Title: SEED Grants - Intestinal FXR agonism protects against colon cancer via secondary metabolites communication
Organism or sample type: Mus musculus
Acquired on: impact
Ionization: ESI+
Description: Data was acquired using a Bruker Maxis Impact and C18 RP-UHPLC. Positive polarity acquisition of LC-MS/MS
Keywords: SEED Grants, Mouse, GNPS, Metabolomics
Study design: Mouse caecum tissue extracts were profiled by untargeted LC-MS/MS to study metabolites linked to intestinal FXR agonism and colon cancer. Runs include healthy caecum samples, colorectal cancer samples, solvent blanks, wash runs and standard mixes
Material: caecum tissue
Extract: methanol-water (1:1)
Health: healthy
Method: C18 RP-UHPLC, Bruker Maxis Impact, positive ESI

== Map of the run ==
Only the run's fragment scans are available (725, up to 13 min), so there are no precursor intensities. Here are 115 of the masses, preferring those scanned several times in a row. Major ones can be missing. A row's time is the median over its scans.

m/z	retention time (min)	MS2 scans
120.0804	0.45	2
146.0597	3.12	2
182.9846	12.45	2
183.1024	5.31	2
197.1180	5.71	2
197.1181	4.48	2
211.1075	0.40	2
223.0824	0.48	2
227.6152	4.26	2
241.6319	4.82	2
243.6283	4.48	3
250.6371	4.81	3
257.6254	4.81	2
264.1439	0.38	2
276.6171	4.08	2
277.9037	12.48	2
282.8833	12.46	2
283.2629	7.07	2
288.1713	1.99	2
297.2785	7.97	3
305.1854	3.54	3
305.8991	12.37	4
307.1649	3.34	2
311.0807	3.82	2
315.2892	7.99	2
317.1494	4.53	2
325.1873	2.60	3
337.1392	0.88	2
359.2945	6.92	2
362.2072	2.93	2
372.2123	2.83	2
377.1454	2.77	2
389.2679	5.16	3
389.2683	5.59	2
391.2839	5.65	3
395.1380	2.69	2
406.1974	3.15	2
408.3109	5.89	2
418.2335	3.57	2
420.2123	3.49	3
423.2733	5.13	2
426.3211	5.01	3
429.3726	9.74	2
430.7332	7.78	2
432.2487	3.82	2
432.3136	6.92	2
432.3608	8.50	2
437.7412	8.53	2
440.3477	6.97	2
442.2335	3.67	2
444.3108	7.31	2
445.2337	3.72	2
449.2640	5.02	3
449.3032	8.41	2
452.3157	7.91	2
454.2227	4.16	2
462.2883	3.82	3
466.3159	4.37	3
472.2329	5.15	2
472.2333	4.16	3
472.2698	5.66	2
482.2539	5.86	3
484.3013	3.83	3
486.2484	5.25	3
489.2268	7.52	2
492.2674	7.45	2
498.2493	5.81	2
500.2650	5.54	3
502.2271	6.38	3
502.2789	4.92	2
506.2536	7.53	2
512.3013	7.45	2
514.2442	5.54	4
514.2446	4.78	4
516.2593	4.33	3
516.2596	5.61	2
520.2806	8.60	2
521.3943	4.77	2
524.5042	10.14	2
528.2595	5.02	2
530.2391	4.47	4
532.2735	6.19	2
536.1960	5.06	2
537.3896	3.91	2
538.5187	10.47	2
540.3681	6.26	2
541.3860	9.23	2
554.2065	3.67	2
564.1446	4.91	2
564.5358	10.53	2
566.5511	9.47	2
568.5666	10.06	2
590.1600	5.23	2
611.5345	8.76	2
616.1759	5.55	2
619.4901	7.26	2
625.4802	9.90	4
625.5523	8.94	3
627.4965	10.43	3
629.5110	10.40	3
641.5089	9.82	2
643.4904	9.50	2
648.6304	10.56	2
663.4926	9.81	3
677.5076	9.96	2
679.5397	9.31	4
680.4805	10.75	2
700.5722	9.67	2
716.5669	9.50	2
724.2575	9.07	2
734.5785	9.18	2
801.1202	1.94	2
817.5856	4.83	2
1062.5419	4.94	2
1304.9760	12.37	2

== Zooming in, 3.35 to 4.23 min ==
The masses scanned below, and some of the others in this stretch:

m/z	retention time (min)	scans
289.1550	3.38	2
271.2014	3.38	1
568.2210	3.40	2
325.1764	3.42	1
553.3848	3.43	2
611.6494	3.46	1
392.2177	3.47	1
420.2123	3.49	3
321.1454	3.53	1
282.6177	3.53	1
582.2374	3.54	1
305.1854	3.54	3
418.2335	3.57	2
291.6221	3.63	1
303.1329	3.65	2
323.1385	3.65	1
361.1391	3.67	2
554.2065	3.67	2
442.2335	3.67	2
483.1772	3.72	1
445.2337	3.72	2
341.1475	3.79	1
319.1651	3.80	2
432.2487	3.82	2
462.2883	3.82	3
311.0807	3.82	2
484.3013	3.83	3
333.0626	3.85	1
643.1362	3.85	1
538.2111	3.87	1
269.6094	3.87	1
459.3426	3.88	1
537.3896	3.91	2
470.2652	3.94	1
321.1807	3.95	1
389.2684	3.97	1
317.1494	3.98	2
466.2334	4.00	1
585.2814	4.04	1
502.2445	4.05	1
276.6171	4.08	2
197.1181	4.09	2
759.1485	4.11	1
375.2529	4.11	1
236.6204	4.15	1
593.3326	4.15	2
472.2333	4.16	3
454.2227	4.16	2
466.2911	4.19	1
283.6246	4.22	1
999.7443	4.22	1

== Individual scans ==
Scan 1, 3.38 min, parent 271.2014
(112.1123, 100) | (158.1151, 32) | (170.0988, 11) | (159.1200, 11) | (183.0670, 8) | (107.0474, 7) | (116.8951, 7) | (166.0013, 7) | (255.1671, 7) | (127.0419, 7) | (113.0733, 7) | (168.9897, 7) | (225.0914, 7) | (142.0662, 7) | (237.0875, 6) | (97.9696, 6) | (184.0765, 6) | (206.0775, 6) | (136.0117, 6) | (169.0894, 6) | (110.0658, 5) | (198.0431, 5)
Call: Tentative composition C14H27N2O3+. A better scan would help confirm this. Estimated probability 0.71.
Peak assignments: 112.1123 C7H14N+

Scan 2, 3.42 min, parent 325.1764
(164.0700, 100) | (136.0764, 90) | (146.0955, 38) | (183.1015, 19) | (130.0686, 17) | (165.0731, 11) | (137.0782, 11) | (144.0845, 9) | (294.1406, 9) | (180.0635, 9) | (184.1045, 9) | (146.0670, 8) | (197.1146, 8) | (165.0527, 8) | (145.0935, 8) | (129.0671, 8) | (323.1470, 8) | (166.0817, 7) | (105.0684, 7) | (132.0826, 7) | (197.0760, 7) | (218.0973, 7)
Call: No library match. Formula: undetermined. Small ions: 146.0955 C10H12N+.

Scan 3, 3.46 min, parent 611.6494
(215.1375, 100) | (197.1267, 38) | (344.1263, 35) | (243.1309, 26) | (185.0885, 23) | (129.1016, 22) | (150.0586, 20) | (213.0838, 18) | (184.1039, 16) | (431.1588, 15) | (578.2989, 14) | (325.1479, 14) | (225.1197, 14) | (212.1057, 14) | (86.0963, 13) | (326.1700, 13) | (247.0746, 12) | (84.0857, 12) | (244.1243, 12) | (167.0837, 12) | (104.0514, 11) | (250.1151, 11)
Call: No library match. Formula: undetermined. Small ions: 129.1016 C6H13N2O+, 86.0963 C5H12N+.

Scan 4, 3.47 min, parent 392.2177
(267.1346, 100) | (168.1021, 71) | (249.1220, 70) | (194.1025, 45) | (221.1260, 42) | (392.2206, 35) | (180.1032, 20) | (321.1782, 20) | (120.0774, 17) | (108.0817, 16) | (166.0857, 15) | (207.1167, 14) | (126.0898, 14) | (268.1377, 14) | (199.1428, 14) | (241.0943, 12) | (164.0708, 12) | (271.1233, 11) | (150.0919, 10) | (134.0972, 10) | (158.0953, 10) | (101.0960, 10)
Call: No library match. Formula: undetermined. Small ions: 168.1021 C9H14NO2+, 101.0960 C6H13O+.

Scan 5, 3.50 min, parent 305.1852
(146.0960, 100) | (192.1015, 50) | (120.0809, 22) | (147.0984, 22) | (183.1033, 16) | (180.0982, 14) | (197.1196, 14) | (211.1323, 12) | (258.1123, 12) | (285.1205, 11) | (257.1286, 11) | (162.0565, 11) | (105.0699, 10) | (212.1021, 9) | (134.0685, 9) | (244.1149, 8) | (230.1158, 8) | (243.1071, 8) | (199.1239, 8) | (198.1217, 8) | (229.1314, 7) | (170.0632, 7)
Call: C17H25N2O3+; most likely C17H24N2O3 as [M+H]+. No structure assigned. A better scan would help confirm this. Estimated probability 0.70.
Peak assignments: 105.0699 C8H9+; 120.0809 C8H10N+; 146.0960 C10H12N+; 183.1033 C13H13N+•; 192.1015 C11H14NO2+; 197.1196 C14H15N+•; 211.1323 C12H19O3+; 257.1286 C15H17N2O2+

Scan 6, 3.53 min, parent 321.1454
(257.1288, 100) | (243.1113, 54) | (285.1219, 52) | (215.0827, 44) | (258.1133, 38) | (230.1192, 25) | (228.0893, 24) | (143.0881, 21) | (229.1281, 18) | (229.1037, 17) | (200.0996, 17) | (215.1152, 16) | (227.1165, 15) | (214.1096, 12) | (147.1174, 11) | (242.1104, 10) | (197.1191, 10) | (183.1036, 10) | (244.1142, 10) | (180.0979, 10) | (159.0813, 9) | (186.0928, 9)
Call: Tentative composition C16H21N2O5+. A better scan would help confirm this.

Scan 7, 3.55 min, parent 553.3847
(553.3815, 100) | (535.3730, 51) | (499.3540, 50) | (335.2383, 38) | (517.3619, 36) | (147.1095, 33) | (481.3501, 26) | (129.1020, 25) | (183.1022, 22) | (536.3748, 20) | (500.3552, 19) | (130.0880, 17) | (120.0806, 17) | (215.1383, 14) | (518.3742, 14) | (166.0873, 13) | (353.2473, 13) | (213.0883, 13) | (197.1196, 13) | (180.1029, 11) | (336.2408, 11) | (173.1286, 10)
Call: Ion formula C30H53N2O7+; adduct and structure open.

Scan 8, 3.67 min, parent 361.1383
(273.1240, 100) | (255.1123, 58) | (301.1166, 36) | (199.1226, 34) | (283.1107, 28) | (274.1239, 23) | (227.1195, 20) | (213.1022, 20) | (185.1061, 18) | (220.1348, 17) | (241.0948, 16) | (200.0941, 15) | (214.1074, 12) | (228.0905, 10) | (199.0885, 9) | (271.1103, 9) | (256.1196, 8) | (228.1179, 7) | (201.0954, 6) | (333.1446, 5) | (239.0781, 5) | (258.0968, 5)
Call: C18H21N2O6+; most likely C18H20N2O6 as [M+H]+. No structure assigned. Estimated probability 0.84.
Peak assignments: 185.1061 C12H13N2+; 199.1226 C13H15N2+; 200.0941 C12H12N2O+•; 213.1022 C13H13N2O+; 214.1074 C10H16NO4+; 241.0948 C11H15NO5+•; 255.1123 C15H15N2O2+; 258.0968 C11H16NO6+; 301.1166 C16H17N2O4+; 333.1446 C17H21N2O5+

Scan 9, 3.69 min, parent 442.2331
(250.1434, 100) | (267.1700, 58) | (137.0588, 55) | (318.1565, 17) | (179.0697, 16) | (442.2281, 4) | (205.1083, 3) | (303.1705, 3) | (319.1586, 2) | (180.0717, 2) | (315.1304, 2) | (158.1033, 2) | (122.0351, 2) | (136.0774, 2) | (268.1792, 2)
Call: Tentative composition C24H32N3O5+. Estimated probability 0.85.
Peak assignments: 137.0588 C8H9O2+; 179.0697 C10H11O3+; 250.1434 C14H20NO3+; 267.1700 C14H23N2O3+; 318.1565 C17H22N2O4+•; 442.2281 C24H32N3O5+ (precursor)

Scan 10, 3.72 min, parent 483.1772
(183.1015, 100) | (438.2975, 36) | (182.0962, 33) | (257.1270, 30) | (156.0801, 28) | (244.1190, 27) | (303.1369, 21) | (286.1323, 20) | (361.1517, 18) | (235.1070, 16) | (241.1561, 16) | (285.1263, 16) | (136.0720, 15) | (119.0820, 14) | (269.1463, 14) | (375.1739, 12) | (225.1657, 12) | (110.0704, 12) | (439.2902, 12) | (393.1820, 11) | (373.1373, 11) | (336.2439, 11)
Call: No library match. Formula: undetermined. Small ions: 156.0801 C11H10N+, 110.0704 C5H8N3+.

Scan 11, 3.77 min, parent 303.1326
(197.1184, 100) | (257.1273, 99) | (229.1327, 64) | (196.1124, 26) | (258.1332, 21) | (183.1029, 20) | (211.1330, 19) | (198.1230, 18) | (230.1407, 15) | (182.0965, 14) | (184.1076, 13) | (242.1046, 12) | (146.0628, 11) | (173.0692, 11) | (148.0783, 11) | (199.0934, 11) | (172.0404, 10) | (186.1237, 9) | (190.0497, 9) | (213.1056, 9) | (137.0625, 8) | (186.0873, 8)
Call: Tentative composition C16H19N2O4+. A better scan would help confirm this. Estimated probability 0.50.
Peak assignments: 182.0965 C13H12N+; 183.1029 C13H13N+•; 190.0497 C10H8NO3+; 196.1124 C14H14N+; 197.1184 C14H15N+•; 229.1327 C14H17N2O+; 230.1407 C14H18N2O+•; 242.1046 C14H14N2O2+•; 257.1273 C15H17N2O2+

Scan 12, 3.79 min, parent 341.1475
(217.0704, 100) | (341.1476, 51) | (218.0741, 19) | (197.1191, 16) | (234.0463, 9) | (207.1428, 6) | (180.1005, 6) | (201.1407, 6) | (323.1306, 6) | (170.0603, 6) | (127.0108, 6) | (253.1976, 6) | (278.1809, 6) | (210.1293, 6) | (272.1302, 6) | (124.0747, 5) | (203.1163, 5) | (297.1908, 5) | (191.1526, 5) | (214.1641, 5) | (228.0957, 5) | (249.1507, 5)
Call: C17H22N2NaO4+; most likely C17H22N2O4 as [M+Na]+. No structure assigned. This ion alone may not settle the call. Estimated probability 0.71.
Peak assignments: 124.0747 C7H10NO+; 127.0108 C2H4N2NaO3+; 170.0603 C11H8NO+; 180.1005 C10H14NO2+; 197.1191 C14H15N+•; 217.0704 C10H12NNaO3+•; 341.1476 C17H22N2NaO4+ (precursor)

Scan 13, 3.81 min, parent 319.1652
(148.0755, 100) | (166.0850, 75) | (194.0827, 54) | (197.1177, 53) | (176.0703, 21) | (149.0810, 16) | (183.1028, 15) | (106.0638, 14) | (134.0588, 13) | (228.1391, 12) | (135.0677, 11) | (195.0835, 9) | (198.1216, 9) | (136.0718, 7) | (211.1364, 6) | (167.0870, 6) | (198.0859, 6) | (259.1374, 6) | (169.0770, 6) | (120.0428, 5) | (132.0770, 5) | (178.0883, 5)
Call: Appears at about the same time as scan 12, and together they fit one molecule, C17H22N2O4, as [M+Na]+ there and [M+H]+ here. The ion is then C17H23N2O4+.
Peak assignments: 134.0588 C8H8NO+; 135.0677 C8H9NO+•; 148.0755 C9H10NO+; 166.0850 C9H12NO2+; 176.0703 C10H10NO2+; 183.1028 C13H13N+•

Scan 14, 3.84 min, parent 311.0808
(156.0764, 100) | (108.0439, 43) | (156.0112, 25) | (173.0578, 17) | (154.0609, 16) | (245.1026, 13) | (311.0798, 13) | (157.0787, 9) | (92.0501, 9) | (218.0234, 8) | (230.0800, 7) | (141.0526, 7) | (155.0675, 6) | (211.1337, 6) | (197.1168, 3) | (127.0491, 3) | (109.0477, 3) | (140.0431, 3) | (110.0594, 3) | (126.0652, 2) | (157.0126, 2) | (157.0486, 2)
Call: Likely Sulfadimethoxine, COc1cc(NS(=O)(=O)c2ccc(N)cc2)nc(OC)n1 (C12H14N4O4S, [M+H]+). Estimated probability 0.77.
Ranked candidates for C12H14N4O4S [M+H]+: Sulfadimethoxine, COc1cc(NS(=O)(=O)c2ccc(N)cc2)nc(OC)n1, p=0.77; sulphamoprine, COc1cc(OC)nc(NS(=O)(=O)c2ccc(N)cc2)n1, p=0.09; Sulfadoxine, COc1ncnc(NS(=O)(=O)c2ccc(N)cc2)c1OC, p=0.05; something else, p=0.09
Peak assignments: 92.0501 C6H6N+; 108.0439 C6H6NO+; 154.0609 C6H8N3O2+; 156.0112 C6H6NO2S+; 156.0764 C6H10N3O2+; 173.0578 C9H7N3O+•; 218.0234 C6H8N3O4S+; 245.1026 C12H13N4O2+; 311.0798 C12H15N4O4S+ (precursor)

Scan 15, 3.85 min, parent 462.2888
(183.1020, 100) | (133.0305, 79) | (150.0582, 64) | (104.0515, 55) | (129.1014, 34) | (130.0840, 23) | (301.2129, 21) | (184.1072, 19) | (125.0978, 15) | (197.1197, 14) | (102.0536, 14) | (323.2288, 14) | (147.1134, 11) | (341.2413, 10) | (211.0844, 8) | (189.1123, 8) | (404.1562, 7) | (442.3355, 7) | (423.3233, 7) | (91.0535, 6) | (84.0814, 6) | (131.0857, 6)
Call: Tentative composition C23H44NO6S+. A better scan would help confirm this. Estimated probability 0.78.
Peak assignments: 84.0814 C5H10N+; 91.0535 C7H7+; 133.0305 C5H9O2S+; 150.0582 C5H12NO2S+; 183.1020 C10H15O3+; 189.1123 C9H17O4+; 197.1197 C14H15N+•

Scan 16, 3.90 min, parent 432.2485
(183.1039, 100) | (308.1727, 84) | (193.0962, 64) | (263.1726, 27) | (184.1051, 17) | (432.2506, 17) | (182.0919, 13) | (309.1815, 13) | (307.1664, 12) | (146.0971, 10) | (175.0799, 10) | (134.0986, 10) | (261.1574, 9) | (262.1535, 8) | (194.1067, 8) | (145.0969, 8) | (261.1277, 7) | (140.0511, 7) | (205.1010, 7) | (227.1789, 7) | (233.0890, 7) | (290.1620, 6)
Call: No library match. Formula: undetermined. Small ions: 145.0969 C6H13N2O2+.

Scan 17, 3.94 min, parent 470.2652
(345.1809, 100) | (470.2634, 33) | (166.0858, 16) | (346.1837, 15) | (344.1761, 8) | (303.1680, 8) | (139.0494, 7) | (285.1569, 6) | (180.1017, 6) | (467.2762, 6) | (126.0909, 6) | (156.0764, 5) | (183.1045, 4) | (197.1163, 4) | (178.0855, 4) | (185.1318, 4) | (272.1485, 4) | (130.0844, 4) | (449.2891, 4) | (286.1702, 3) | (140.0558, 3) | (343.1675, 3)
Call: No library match. Formula: undetermined. Small ions: 156.0764 C6H10N3O2+, 139.0494 C6H7N2O2+, 126.0909 C7H12NO+.

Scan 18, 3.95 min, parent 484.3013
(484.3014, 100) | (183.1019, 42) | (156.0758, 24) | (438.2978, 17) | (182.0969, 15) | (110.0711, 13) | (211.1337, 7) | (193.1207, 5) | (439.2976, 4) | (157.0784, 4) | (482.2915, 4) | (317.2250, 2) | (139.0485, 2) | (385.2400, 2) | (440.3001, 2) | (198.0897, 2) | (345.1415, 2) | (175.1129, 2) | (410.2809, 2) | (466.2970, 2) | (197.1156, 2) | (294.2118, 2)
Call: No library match. Formula: undetermined. Small ions: 156.0758 C6H10N3O2+, 110.0711 C5H8N3+. Possible markers: 110.0711 (histidine immonium).

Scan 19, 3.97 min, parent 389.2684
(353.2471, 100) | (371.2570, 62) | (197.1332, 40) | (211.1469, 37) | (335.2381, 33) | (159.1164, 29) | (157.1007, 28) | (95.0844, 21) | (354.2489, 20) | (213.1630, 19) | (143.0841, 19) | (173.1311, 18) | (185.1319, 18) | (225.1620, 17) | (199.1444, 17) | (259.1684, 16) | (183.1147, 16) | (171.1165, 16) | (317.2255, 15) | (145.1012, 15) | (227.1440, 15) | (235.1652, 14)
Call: C24H37O4+; most likely C24H40O6 as [M+H-2H2O]+. No structure assigned. Estimated probability 0.81.
Ranked candidates: 3beta,7alpha,12alpha-Trihydroxychol-5-en-24-oic Acid, CC(CCC(=O)O)C1CCC2C3C(O)C=C4CC(O)CCC4(C)C3CC(O)C12C as [M+H-H2O]+, p=0.11; CC(CCC(=O)O)C1CCC2C3C(O)C(O)C4CC(O)CCC4(C)C3CC(O)C12C as [M+H-2H2O]+, p=0.05; CC(CCC(=O)O)C1CCC2C3C(=O)C(O)C4CC(O)CCC4(C)C3CCC12C as [M+H-H2O]+, p=0.04; something else, p=0.80
Peak assignments: 95.0844 C7H11+; 145.1012 C11H13+; 157.1007 C12H13+; 159.1164 C12H15+; 171.1165 C13H15+; 173.1311 C13H17+; 185.1319 C14H17+; 211.1469 C16H19+; 213.1630 C16H21+; 259.1684 C17H23O2+; 317.2255 C24H29+; 353.2471 C24H33O2+; 371.2570 C24H35O3+

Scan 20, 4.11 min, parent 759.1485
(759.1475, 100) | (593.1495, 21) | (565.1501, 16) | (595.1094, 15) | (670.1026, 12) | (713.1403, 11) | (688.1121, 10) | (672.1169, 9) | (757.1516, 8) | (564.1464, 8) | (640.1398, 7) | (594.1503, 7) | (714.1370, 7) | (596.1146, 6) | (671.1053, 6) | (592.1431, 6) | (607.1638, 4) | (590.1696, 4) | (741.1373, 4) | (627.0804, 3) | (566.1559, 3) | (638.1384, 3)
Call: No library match. Candidate ion formulas, none certain: C26H36N2O22P+ 0.12. Mass differences fit H2O to 741.1373, CH2O2 to 713.1403.

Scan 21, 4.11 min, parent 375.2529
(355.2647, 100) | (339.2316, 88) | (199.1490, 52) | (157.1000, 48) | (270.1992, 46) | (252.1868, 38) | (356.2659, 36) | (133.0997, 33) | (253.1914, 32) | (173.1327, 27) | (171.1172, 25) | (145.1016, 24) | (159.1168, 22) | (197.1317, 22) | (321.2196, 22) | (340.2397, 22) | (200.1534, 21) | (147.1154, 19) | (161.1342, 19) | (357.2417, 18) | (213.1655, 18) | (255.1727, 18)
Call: Ion formula C23H35O4+; adduct and structure open.

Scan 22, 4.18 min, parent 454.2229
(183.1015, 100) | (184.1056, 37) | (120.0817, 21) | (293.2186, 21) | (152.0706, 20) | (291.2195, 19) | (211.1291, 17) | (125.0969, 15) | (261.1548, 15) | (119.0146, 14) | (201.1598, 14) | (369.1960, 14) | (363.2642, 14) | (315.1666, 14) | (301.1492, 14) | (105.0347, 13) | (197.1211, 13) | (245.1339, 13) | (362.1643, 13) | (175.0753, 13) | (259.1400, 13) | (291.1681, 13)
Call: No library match. Formula: undetermined. Small ions: 152.0706 C8H10NO2+.

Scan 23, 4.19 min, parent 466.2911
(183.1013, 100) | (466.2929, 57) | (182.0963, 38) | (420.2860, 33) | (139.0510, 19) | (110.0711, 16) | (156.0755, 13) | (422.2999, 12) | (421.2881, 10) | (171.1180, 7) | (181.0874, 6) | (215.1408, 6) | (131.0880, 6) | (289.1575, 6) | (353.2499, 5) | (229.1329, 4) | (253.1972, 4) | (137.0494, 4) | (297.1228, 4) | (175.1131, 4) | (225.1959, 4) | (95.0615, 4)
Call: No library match. Formula: undetermined. Mass differences fit CO2 to 422.2999, CH2O2 to 420.2860. Small ions: 110.0711 C5H8N3+. Possible markers: 110.0711 (histidine immonium).

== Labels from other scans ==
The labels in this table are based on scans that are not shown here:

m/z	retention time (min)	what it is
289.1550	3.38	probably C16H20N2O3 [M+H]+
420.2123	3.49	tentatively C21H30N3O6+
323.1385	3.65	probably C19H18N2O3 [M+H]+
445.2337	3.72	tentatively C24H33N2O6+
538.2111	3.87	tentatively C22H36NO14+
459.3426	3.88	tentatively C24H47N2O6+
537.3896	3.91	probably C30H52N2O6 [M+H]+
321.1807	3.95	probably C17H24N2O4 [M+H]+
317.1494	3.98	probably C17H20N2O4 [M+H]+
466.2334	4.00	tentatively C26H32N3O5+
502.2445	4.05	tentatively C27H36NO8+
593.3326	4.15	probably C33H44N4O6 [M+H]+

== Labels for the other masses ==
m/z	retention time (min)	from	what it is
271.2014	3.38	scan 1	tentatively C14H27N2O3+
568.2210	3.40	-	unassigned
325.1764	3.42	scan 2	unassigned
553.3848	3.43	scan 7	probably C30H53N2O7+
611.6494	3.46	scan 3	unassigned
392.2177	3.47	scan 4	unassigned
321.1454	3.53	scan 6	tentatively C16H21N2O5+
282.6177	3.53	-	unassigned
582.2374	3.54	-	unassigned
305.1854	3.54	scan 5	probably C17H24N2O3 [M+H]+
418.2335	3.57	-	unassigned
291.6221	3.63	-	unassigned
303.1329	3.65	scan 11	tentatively C16H19N2O4+
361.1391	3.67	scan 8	probably C18H20N2O6 [M+H]+
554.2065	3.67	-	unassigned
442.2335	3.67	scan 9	tentatively C24H32N3O5+
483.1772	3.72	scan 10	unassigned
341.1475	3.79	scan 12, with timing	probably [M+Na]+ of the molecule that gives 319.1651 (C17H22N2O4)
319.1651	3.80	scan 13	probably C17H22N2O4 [M+H]+
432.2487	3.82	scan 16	unassigned
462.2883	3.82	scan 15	tentatively C23H44NO6S+
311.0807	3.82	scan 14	likely Sulfadimethoxine, C12H14N4O4S [M+H]+, often an added standard
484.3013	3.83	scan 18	unassigned
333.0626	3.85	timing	probably [M+Na]+ of the molecule that gives 311.0807 (likely Sulfadimethoxine), often an added standard
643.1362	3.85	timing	probably [2M+Na]+ of the molecule that gives 311.0807 (likely Sulfadimethoxine), often an added standard
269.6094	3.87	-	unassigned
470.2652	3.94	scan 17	unassigned
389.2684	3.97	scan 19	probably C24H40O6 [M+H-2H2O]+
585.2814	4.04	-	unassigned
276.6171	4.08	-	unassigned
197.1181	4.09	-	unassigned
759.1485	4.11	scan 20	unassigned
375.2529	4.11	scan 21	probably C23H35O4+
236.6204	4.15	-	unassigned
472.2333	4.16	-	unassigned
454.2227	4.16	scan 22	unassigned
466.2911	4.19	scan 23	unassigned
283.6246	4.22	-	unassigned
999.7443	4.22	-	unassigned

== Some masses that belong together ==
- At 3.80 min, 2 masses probably come from one molecule, C17H22N2O4: 319.1651 [M+H]+ and 341.1475 [M+Na]+.
- At 3.82 min, 3 masses probably come from one molecule, likely Sulfadimethoxine (C12H14N4O4S), often an added standard: 311.0807 [M+H]+, 333.0626 [M+Na]+ and 643.1362 [2M+Na]+.